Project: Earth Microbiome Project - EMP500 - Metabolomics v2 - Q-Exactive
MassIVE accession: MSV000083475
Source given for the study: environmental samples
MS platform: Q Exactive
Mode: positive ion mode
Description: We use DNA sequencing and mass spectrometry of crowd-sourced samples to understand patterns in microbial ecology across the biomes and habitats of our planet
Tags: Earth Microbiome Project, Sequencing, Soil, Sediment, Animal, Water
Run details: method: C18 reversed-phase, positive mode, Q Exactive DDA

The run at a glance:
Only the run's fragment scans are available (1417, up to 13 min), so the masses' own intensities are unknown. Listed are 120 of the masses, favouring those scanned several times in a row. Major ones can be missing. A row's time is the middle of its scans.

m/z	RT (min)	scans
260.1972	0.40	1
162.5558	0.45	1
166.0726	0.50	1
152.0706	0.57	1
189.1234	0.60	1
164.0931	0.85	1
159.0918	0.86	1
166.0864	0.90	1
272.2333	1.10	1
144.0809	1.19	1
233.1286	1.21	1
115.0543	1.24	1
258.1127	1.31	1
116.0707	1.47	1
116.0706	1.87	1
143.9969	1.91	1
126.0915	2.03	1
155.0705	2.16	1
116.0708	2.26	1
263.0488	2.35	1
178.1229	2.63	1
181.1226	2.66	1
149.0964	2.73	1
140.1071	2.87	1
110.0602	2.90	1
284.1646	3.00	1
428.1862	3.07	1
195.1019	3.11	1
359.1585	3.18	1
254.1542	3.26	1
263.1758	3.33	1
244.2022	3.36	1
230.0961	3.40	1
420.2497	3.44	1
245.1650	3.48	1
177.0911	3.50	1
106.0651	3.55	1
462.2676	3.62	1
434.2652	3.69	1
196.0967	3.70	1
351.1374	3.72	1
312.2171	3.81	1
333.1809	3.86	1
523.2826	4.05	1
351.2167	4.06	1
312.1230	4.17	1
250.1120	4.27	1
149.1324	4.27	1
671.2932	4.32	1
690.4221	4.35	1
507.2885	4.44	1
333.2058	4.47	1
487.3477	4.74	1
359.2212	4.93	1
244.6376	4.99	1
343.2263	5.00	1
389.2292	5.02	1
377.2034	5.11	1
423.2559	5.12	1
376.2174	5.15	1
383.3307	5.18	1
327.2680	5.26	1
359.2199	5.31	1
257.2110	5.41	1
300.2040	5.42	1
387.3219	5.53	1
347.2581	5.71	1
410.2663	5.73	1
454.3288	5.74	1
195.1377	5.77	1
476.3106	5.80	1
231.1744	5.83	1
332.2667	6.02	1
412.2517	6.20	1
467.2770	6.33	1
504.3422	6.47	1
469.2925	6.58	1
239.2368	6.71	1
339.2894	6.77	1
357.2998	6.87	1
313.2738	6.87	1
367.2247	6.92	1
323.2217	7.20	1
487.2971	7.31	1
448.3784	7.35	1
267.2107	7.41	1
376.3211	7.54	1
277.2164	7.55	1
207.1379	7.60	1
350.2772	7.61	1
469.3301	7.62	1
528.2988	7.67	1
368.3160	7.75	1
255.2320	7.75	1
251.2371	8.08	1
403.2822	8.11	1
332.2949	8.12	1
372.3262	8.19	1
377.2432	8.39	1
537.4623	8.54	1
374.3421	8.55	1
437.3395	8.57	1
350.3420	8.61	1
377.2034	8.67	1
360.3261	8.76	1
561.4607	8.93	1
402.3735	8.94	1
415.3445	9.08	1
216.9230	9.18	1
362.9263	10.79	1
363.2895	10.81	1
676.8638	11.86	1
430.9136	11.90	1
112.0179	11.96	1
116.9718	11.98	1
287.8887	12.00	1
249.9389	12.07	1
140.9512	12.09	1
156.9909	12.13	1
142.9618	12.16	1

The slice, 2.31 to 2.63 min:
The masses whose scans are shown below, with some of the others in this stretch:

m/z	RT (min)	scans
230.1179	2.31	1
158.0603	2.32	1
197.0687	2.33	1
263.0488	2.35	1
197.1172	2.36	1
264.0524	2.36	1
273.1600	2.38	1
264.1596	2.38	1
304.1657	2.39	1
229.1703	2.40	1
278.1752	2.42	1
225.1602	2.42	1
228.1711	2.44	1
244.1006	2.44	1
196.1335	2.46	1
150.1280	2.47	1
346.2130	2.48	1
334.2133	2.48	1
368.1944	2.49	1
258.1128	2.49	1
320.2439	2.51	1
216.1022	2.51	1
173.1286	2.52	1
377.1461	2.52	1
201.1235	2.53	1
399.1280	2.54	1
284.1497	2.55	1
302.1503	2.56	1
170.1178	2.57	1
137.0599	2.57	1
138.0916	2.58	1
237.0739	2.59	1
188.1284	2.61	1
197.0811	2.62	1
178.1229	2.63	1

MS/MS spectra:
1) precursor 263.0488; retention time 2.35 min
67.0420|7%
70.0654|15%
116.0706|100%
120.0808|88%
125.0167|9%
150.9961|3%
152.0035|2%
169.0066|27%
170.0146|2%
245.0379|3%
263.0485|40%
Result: C12H11N2O3S+ fits the precursor's mass; [M+H]+ of C12H10N2O3S. Structure not assigned.
Peak assignments:
125.0167 C5H5N2S+ (C7H6O3 lost)
169.0066 C6H5N2O2S+ (C6H6O lost)
263.0485 C12H11N2O3S+ precursor

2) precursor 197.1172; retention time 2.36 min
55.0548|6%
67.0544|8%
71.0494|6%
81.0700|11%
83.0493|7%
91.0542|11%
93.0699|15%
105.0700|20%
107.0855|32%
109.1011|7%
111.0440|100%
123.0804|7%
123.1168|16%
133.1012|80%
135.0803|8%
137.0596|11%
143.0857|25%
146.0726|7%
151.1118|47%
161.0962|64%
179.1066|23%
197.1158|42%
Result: The ion is C11H17O3+. (p = 0.99).
Peak assignments:
55.0548 C4H7+ (C7H10O3 lost)
67.0544 C5H7+ (C6H10O3 lost)
71.0494 C4H7O+ (C7H10O2 lost)
81.0700 C6H9+ (C5H8O3 lost)
83.0493 C5H7O+ (C6H10O2 lost)
91.0542 C7H7+ (C4H10O3 lost)
93.0699 C7H9+ (C4H8O3 lost)
105.0700 C8H9+ (C3H8O3 lost)
107.0855 C8H11+ (C3H6O3 lost)
109.1011 C8H13+ (C3H4O3 lost)
111.0440 C6H7O2+ (C5H10O lost)
123.0804 C8H11O+ (C3H6O2 lost)
123.1168 C9H15+ (C2H2O3 lost)
133.1012 C10H13+ (CH2O2 + H2O lost)
135.0803 C9H11O+ (C2H6O2 lost)
137.0596 C8H9O2+ (C3H8O lost)
143.0857 C11H11+ (3 H2O lost)
151.1118 C10H15O+ (CH2O2 lost)
161.0962 C11H13O+ (2 H2O lost)
179.1066 C11H15O2+ (H2O lost)
197.1158 C11H17O3+ precursor

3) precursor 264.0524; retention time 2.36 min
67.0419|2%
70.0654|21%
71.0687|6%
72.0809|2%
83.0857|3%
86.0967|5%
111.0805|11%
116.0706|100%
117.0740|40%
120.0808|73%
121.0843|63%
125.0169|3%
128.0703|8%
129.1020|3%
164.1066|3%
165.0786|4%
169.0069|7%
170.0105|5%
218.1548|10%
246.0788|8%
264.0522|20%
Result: Fragments with one fitting formula: 128.0703 C6H10NO2+, 120.0808 C8H10N+, 116.0706 C5H10NO2+, 111.0805 C7H11O+, 70.0654 C4H8N+.

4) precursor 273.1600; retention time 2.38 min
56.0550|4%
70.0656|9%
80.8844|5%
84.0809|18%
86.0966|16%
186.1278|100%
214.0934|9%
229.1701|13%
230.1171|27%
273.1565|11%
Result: Ion formula probably C16H21N2O2+. (p = 0.84).
Peak assignments:
70.0656 C4H8N+
84.0809 C5H10N+ (C11H11NO2 lost)
86.0966 C5H12N+ (C11H9NO2 lost)
186.1278 C13H16N+ (C3H5NO2 lost)
229.1701 C15H21N2+ (CO2 lost)
230.1171 C14H16NO2+ (C2H5N lost)

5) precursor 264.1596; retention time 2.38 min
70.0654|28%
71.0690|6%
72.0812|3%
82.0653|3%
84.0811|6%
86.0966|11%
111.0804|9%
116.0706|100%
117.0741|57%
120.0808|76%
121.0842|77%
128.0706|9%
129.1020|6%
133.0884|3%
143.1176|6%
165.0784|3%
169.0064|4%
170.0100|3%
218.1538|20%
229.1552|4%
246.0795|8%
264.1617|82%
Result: Losses from the precursor: CH2O2 to 218.1538. Fragments with one fitting formula: 143.1176 C7H15N2O+, 129.1020 C6H13N2O+, 128.0706 C6H10NO2+, 120.0808 C8H10N+, 116.0706 C5H10NO2+, 111.0804 C7H11O+, 86.0966 C5H12N+, 84.0811 C5H10N+, 70.0654 C4H8N+.

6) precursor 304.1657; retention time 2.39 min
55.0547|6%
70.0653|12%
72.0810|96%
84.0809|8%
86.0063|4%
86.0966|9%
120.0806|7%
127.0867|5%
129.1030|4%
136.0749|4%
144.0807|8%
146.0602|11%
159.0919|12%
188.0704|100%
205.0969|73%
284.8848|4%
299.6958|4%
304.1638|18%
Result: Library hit: Val-trp; C16H21N3O3; [M+H]+; CC(C)C(N)C(=O)NC(Cc1c[nH]c2ccccc12)C(=O)O. Compound class: Organic acids and derivatives > Carboxylic acids and derivatives.
Peak assignments:
55.0547 C4H7+
70.0653 C4H8N+
72.0810 C4H10N+ valine immonium
84.0809 C5H10N+
86.0966 C5H12N+
120.0806 C8H10N+ (C8H12N2O3 lost)
127.0867 C6H11N2O+ (C10H11NO2 lost)
129.1030 C6H13N2O+ (C10H9NO2 lost)
136.0749 C8H10NO+ (C8H12N2O2 lost)
144.0807 C10H10N+ (C6H12N2O3 lost)
146.0602 C9H8NO+ (C7H14N2O2 lost)
159.0919 C10H11N2+ tryptophan immonium
188.0704 C11H10NO2+ from *C(Cc1c[nH]c2ccccc12)C(=O)O
205.0969 C11H13N2O2+ from *NC(Cc1c[nH]c2ccccc12)C(=O)O
304.1638 C16H22N3O3+ precursor

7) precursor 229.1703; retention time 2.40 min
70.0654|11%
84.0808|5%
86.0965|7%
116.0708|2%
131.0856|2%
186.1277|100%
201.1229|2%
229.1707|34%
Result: Likely formula C15H20N2 ([M+H]+, ion C15H21N2+). (p = 0.88).
Chance of each structure for C15H20N2 [M+H]+:
Vabicaserin, c1cc2c3c(c1)C1CCCC1CN3CCNC2 0.24
CN1CCC2=C(C1)C1=C3C(=CCC1)NCC3C2 0.08
none of these 0.68
Peak assignments:
70.0654 C4H8N+ (C11H13N lost)
84.0808 C5H10N+ (C10H11N lost)
86.0965 C5H12N+ (C10H9N lost)
186.1277 C13H16N+ (C2H5N lost)
229.1707 C15H21N2+ precursor

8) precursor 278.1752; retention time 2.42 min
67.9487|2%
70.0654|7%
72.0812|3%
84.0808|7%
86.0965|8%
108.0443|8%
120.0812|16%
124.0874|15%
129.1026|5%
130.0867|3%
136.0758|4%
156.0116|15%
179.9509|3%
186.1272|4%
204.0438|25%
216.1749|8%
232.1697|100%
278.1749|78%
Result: The ion is C16H24NO3+. (p = 0.97).
Peak assignments:
70.0654 C4H8N+
84.0808 C5H10N+ (C11H14O3 lost)
86.0965 C5H12N+ (C11H12O3 lost)
108.0443 C6H6NO+ (C10H18O2 lost)
120.0812 C8H10N+ (C8H14O3 lost)
216.1749 C15H22N+ (CH2O3 lost)
232.1697 C15H22NO+ (CH2O2 lost)
278.1749 C16H24NO3+ precursor

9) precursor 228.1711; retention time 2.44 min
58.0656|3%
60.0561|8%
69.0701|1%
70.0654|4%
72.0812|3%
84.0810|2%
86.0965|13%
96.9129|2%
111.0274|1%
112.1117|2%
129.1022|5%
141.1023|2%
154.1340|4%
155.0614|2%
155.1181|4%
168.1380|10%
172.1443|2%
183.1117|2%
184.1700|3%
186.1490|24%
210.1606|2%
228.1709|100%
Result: Ion formula probably C11H22N3O2+. This scan alone may not settle the call. (p = 0.82).
Peak assignments:
58.0656 C3H8N+ (C8H14N2O2 lost)
69.0701 C5H9+ (C6H13N3O2 lost)
70.0654 C4H8N+ (C7H14N2O2 lost)
72.0812 C4H10N+ (C7H12N2O2 lost)
84.0810 C5H10N+ (C6H12N2O2 lost)
86.0965 C5H12N+ (C6H10N2O2 lost)
112.1117 C7H14N+ (C4H8N2O2 lost)
129.1022 C6H13N2O+ (C5H9NO lost)
141.1023 C7H13N2O+ (C4H9NO lost)
154.1340 C8H16N3+ (C3H6O2 lost)
155.1181 C8H15N2O+ (C3H7NO lost)
168.1380 C10H18NO+ (CH4N2O lost)
172.1443 C8H18N3O+ (C3H4O lost)
186.1490 C10H20NO2+ (CH2N2 lost)
210.1606 C11H20N3O+ (H2O lost)
228.1709 C11H22N3O2+ precursor

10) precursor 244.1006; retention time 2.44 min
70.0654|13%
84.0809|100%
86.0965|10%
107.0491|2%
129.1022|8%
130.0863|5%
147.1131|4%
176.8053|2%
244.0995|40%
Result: Formula candidates: C11H18NO3S+, score 0.67. Top candidate: [M+H]+ of C11H17NO3S. Assuming C11H18NO3S+: assigned product ions: 130.0863 C6H12NO2+, 86.0965 C5H12N+, 84.0809 C5H10N+, 70.0654 C4H8N+.

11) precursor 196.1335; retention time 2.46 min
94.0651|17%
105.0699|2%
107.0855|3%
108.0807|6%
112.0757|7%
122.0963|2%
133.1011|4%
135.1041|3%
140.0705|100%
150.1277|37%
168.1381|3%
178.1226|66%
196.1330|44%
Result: The ion is C11H18NO2+. (p = 1.00).
Peak assignments:
94.0651 C6H8N+ (C5H10O2 lost)
108.0807 C7H10N+ (C4H8O2 lost)
112.0757 C6H10NO+ (C5H8O lost)
140.0705 C7H10NO2+ (C4H8 lost)
150.1277 C10H16N+ (CH2O2 lost)
178.1226 C11H16NO+ (H2O lost)
196.1330 C11H18NO2+ precursor

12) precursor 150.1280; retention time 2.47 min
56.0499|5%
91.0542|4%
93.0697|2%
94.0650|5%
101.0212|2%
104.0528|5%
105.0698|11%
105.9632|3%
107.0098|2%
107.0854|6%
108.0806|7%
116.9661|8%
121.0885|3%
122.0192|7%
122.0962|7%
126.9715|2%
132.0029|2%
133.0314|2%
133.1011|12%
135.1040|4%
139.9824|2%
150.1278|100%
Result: The ion is C10H16N+. (p = 0.97). Class: Benzene and substituted derivatives.
Peak assignments:
56.0499 C3H6N+ (C7H10 lost)
91.0542 C7H7+ (C3H9N lost)
93.0697 C7H9+ (C3H7N lost)
94.0650 C6H8N+ (C4H8 lost)
105.0698 C8H9+ (C2H7N lost)
107.0854 C8H11+ (C2H5N lost)
108.0806 C7H10N+ (C3H6 lost)
121.0885 C8H11N+•
122.0962 C8H12N+ (C2H4 lost)
133.1011 C10H13+ (NH3 lost)
150.1278 C10H16N+ precursor

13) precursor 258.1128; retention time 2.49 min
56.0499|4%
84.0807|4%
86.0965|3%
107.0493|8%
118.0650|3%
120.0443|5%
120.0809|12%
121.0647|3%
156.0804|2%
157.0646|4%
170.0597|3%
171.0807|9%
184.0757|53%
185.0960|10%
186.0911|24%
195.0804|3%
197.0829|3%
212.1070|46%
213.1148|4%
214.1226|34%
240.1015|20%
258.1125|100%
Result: Formula only (level 4): C15H15NO3, [M+H]+.
Peak assignments:
56.0499 C3H6N+
84.0807 C5H10N+ (C10H6O3 lost)
107.0493 C7H7O+ (C8H9NO2 lost)
118.0650 C8H8N+ (C7H8O3 lost)
120.0443 C7H6NO+ (C8H10O2 lost)
120.0809 C8H10N+ (C7H6O3 lost)
121.0647 C8H9O+ (C7H7NO2 lost)
156.0804 C11H10N+ (C4H6O3 lost)
157.0646 C11H9O+ (C4H7NO2 lost)
170.0597 C11H8NO+ (C4H8O2 lost)
171.0807 C12H11O+ (C3H5NO2 lost)
184.0757 C12H10NO+ (C3H6O2 lost)
185.0960 C13H13O+ (C2H3NO2 lost)
186.0911 C12H12NO+ (C3H4O2 lost)
195.0804 C14H11O+ (CH5NO2 lost)
212.1070 C14H14NO+ (CH2O2 lost)
214.1226 C14H16NO+ (CO2 lost)
240.1015 C15H14NO2+ (H2O lost)
258.1125 C15H16NO3+ precursor

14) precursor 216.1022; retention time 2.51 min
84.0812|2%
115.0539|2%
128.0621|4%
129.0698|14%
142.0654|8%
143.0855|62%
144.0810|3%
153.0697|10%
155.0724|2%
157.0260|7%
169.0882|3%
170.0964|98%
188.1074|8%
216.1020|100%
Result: Likely formula C13H13NO2 ([M+H]+, ion C13H14NO2+). (p = 0.86).
Peak assignments:
129.0698 C10H9+ (C3H5NO2 lost)
142.0654 C10H8N+ (C3H6O2 lost)
143.0855 C11H11+ (C2H3NO2 lost)
153.0697 C12H9+ (CH5NO2 lost)
170.0964 C12H12N+ (CH2O2 lost)
188.1074 C12H14NO+ (CO lost)
216.1020 C13H14NO2+ precursor

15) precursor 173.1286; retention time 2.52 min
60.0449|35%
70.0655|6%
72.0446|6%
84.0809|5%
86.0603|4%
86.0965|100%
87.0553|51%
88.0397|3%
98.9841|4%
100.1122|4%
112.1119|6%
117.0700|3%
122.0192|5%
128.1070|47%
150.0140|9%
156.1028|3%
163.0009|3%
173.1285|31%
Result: The ion is C8H17N2O2+. (p = 1.00). Class: Carboxylic acids and derivatives.
Peak assignments:
60.0449 C2H6NO+ (C6H11NO lost)
70.0655 C4H8N+ (C4H9NO2 lost)
72.0446 C3H6NO+ (C5H11NO lost)
84.0809 C5H10N+ (C3H7NO2 lost)
86.0965 C5H12N+ (C3H5NO2 lost)
87.0553 C3H7N2O+ (C5H10O lost)
112.1119 C7H14N+ (CH3NO2 lost)
128.1070 C7H14NO+ (CH3NO lost)
173.1285 C8H17N2O2+ precursor

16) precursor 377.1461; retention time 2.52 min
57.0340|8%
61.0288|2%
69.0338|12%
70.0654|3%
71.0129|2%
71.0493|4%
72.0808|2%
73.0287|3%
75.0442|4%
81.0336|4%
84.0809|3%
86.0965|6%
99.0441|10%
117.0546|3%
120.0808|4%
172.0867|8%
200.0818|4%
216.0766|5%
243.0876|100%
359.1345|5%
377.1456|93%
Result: Riboflavin, C17H20N4O6, [M+H]+, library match (level 2). SMILES Cc1cc2nc3c(=O)[nH]c(=O)nc-3n(CC(O)C(O)C(O)CO)c2cc1C Stereochemistry is not determined.
Peak assignments:
57.0340 C3H5O+
61.0288 C2H5O2+
69.0338 C4H5O+
71.0129 C3H3O2+
71.0493 C4H7O+
73.0287 C3H5O2+
75.0442 C3H7O2+
81.0336 C5H5O+
99.0441 C5H7O2+
117.0546 C5H9O3+
172.0867 C10H10N3+
200.0818 C11H10N3O+ (C6H11NO5 lost)
216.0766 C11H10N3O2+ (C6H11NO4 lost)
243.0876 C12H11N4O2+ from *n1c2nc(=O)[nH]c(=O)c-2nc2cc(C)c(C)cc21
359.1345 C17H19N4O5+ (H2O lost)
377.1456 C17H21N4O6+ precursor

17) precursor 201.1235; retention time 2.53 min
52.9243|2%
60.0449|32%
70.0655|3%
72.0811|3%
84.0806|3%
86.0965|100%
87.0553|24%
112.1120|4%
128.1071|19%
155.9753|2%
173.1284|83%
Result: The ion is C9H17N2O3+. (p = 1.00). Class: Carboxylic acids and derivatives.
Peak assignments:
60.0449 C2H6NO+ (C7H11NO2 lost)
86.0965 C5H12N+ (C4H5NO3 lost)
87.0553 C3H7N2O+ (C6H10O2 lost)
112.1120 C7H14N+ (C2H3NO3 lost)
128.1071 C7H14NO+ (C2H3NO2 lost)
173.1284 C8H17N2O2+ (CO lost)

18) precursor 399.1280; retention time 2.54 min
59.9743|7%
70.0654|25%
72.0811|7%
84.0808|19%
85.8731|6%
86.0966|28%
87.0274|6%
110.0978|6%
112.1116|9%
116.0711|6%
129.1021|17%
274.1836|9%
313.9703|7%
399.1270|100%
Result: Comes out with scan 16, and together they fit one molecule, C17H20N4O6, as [M+H]+ there and [M+Na]+ here. Tentatively Riboflavin, Cc1cc2nc3c(=O)[nH]c(=O)nc-3n(CC(O)C(O)C(O)CO)c2cc1C (C17H20N4O6, [M+Na]+). (p = 0.58). Class: Pteridines and derivatives. This ion alone may not settle the call.
Peak assignments:
70.0654 C4H8N+
72.0811 C4H10N+
84.0808 C5H10N+
86.0966 C5H12N+
112.1116 C7H14N+
116.0711 C5H10NO2+
129.1021 C6H13N2O+
399.1270 C17H20N4NaO6+ precursor

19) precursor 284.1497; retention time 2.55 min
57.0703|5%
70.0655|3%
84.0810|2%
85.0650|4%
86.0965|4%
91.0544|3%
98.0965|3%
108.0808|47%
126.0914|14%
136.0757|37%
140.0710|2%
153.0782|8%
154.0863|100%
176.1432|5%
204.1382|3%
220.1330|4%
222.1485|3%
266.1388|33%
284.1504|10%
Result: The ion is C14H22NO5+. (p = 0.99).
Peak assignments:
57.0703 C4H9+
85.0650 C5H9O+ (C9H13NO4 lost)
86.0965 C5H12N+ (C9H10O5 lost)
108.0808 C7H10N+ (C7H12O5 lost)
126.0914 C7H12NO+ (C7H10O4 lost)
136.0757 C8H10NO+ (C6H12O4 lost)
154.0863 C8H12NO2+ (C6H10O3 lost)
176.1432 C12H18N+ (C2H4O5 lost)
220.1330 C13H18NO2+ (CH2O2 + H2O lost)
266.1388 C14H20NO4+ (H2O lost)
284.1504 C14H22NO5+ precursor

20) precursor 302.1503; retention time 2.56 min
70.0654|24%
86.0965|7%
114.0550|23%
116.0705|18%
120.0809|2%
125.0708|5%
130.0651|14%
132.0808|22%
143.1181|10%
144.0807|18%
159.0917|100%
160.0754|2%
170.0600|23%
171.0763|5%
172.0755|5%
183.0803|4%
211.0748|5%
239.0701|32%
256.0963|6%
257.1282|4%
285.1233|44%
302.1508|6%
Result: Level 3: C16H19N3O3 | [M+H]+ | trp-pro or isomer | NC(Cc1c[nH]c2ccccc12)C(=O)N1CCCC1C(=O)O. (Carboxylic acids and derivatives).
Peak assignments:
132.0808 C9H10N+ (C7H10N2O3 lost)
144.0807 C10H10N+ (C6H10N2O3 lost)
159.0917 C10H11N2+ (C6H9NO3 lost)
170.0600 C11H8NO+ (C5H12N2O2 lost)
257.1282 C15H17N2O2+ (CH3NO lost)
285.1233 C16H17N2O3+ (NH3 lost)
302.1508 C16H20N3O3+ precursor

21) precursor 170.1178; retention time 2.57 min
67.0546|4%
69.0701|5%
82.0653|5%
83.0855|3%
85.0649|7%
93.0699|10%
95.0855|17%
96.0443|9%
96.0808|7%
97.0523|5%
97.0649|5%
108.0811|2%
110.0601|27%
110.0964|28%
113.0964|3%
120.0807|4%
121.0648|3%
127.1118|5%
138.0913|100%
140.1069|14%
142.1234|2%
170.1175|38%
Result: The ion is C9H16NO2+. (p = 1.00).
Peak assignments:
69.0701 C5H9+ (C4H7NO2 lost)
82.0653 C5H8N+ (C4H8O2 lost)
85.0649 C5H9O+ (C4H7NO lost)
93.0699 C7H9+ (C2H7NO2 lost)
95.0855 C7H11+ (C2H5NO2 lost)
96.0443 C5H6NO+ (C4H10O lost)
96.0808 C6H10N+ (C3H6O2 lost)
97.0649 C6H9O+ (C3H7NO lost)
110.0601 C6H8NO+ (C3H8O lost)
110.0964 C7H12N+ (C2H4O2 lost)
120.0807 C8H10N+
127.1118 C8H15O+ (HNCO lost)
138.0913 C8H12NO+ (CH4O lost)
140.1069 C8H14NO+ (CH2O lost)
170.1175 C9H16NO2+ precursor

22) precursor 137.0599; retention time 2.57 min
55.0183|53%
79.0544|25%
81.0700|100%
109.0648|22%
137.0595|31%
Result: The ion is C8H9O2+. (p = 1.00).
Peak assignments:
55.0183 C3H3O+ (C5H6O lost)
79.0544 C6H7+ (C2H2O2 lost)
81.0700 C6H9+ (C2O2 lost)
109.0648 C7H9O+ (CO lost)
137.0595 C8H9O2+ precursor

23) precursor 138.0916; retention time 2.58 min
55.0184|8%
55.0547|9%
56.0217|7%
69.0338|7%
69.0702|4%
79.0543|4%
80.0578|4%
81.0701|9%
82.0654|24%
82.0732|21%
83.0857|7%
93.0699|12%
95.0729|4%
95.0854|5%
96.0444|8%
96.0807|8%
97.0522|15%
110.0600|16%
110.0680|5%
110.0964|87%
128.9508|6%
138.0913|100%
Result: The ion is C8H12NO+. (p = 0.99).
Peak assignments:
55.0184 C3H3O+ (C5H9N lost)
55.0547 C4H7+ (C4H5NO lost)
69.0338 C4H5O+ (C4H7N lost)
69.0702 C5H9+ (C3H3NO lost)
79.0543 C6H7+ (C2H5NO lost)
81.0701 C6H9+ (C2H3NO lost)
82.0654 C5H8N+ (C3H4O lost)
83.0857 C6H11+ (C2HNO lost)
93.0699 C7H9+ (CH3NO lost)
95.0854 C7H11+ (HNCO lost)
96.0444 C5H6NO+ (C3H6 lost)
96.0807 C6H10N+ (C2H2O lost)
110.0600 C6H8NO+ (C2H4 lost)
110.0964 C7H12N+ (CO lost)
138.0913 C8H12NO+ precursor

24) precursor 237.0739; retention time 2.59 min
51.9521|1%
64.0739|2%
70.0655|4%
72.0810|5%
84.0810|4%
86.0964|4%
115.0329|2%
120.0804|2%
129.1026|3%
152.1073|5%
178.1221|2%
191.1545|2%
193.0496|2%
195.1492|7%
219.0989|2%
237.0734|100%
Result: Fragments with one fitting formula: 129.1026 C6H13N2O+, 86.0964 C5H12N+, 84.0810 C5H10N+, 72.0810 C4H10N+, 70.0655 C4H8N+.

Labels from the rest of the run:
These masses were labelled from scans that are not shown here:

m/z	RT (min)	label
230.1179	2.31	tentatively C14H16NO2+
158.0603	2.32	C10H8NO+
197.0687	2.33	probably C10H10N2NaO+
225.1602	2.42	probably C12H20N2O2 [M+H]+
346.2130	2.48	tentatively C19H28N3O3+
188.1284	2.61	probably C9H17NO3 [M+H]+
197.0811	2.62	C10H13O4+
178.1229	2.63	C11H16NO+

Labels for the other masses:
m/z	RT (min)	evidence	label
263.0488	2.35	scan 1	probably C12H10N2O3S [M+H]+
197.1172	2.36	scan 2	C11H17O3+
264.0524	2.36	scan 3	unassigned
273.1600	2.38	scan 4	tentatively C16H21N2O2+
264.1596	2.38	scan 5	unassigned
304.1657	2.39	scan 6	putatively Val-trp, C16H21N3O3 [M+H]+
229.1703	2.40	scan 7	probably C15H20N2 [M+H]+
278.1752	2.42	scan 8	C16H24NO3+
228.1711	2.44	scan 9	tentatively C11H22N3O2+
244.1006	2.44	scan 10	unassigned
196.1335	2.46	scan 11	C11H18NO2+
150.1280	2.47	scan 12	C10H16N+
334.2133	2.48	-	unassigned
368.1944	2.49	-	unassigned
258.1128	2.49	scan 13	probably C15H15NO3 [M+H]+
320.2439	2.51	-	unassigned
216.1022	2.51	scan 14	probably C13H13NO2 [M+H]+
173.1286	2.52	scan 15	C8H17N2O2+
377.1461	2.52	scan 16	putatively Riboflavin, C17H20N4O6 [M+H]+
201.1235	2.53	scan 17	C9H17N2O3+
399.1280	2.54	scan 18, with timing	probably [M+Na]+ of the molecule that gives 377.1461 (putatively Riboflavin)
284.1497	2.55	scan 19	C14H22NO5+
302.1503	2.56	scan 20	tentatively trp-pro or an isomer, C16H19N3O3 [M+H]+
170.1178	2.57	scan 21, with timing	probably [M+H-H2O]+ of the molecule that gives 188.1284 (C9H17NO3)
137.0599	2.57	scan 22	C8H9O2+
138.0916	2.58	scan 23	C8H12NO+
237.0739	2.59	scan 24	unassigned

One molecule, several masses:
- At 2.52 min, 2 masses probably come from one molecule, putatively Riboflavin (C17H20N4O6): 377.1461 [M+H]+ and 399.1280 [M+Na]+.
- At 2.61 min, 2 masses probably come from one molecule, C9H17NO3: 188.1284 [M+H]+ and 170.1178 [M+H-H2O]+.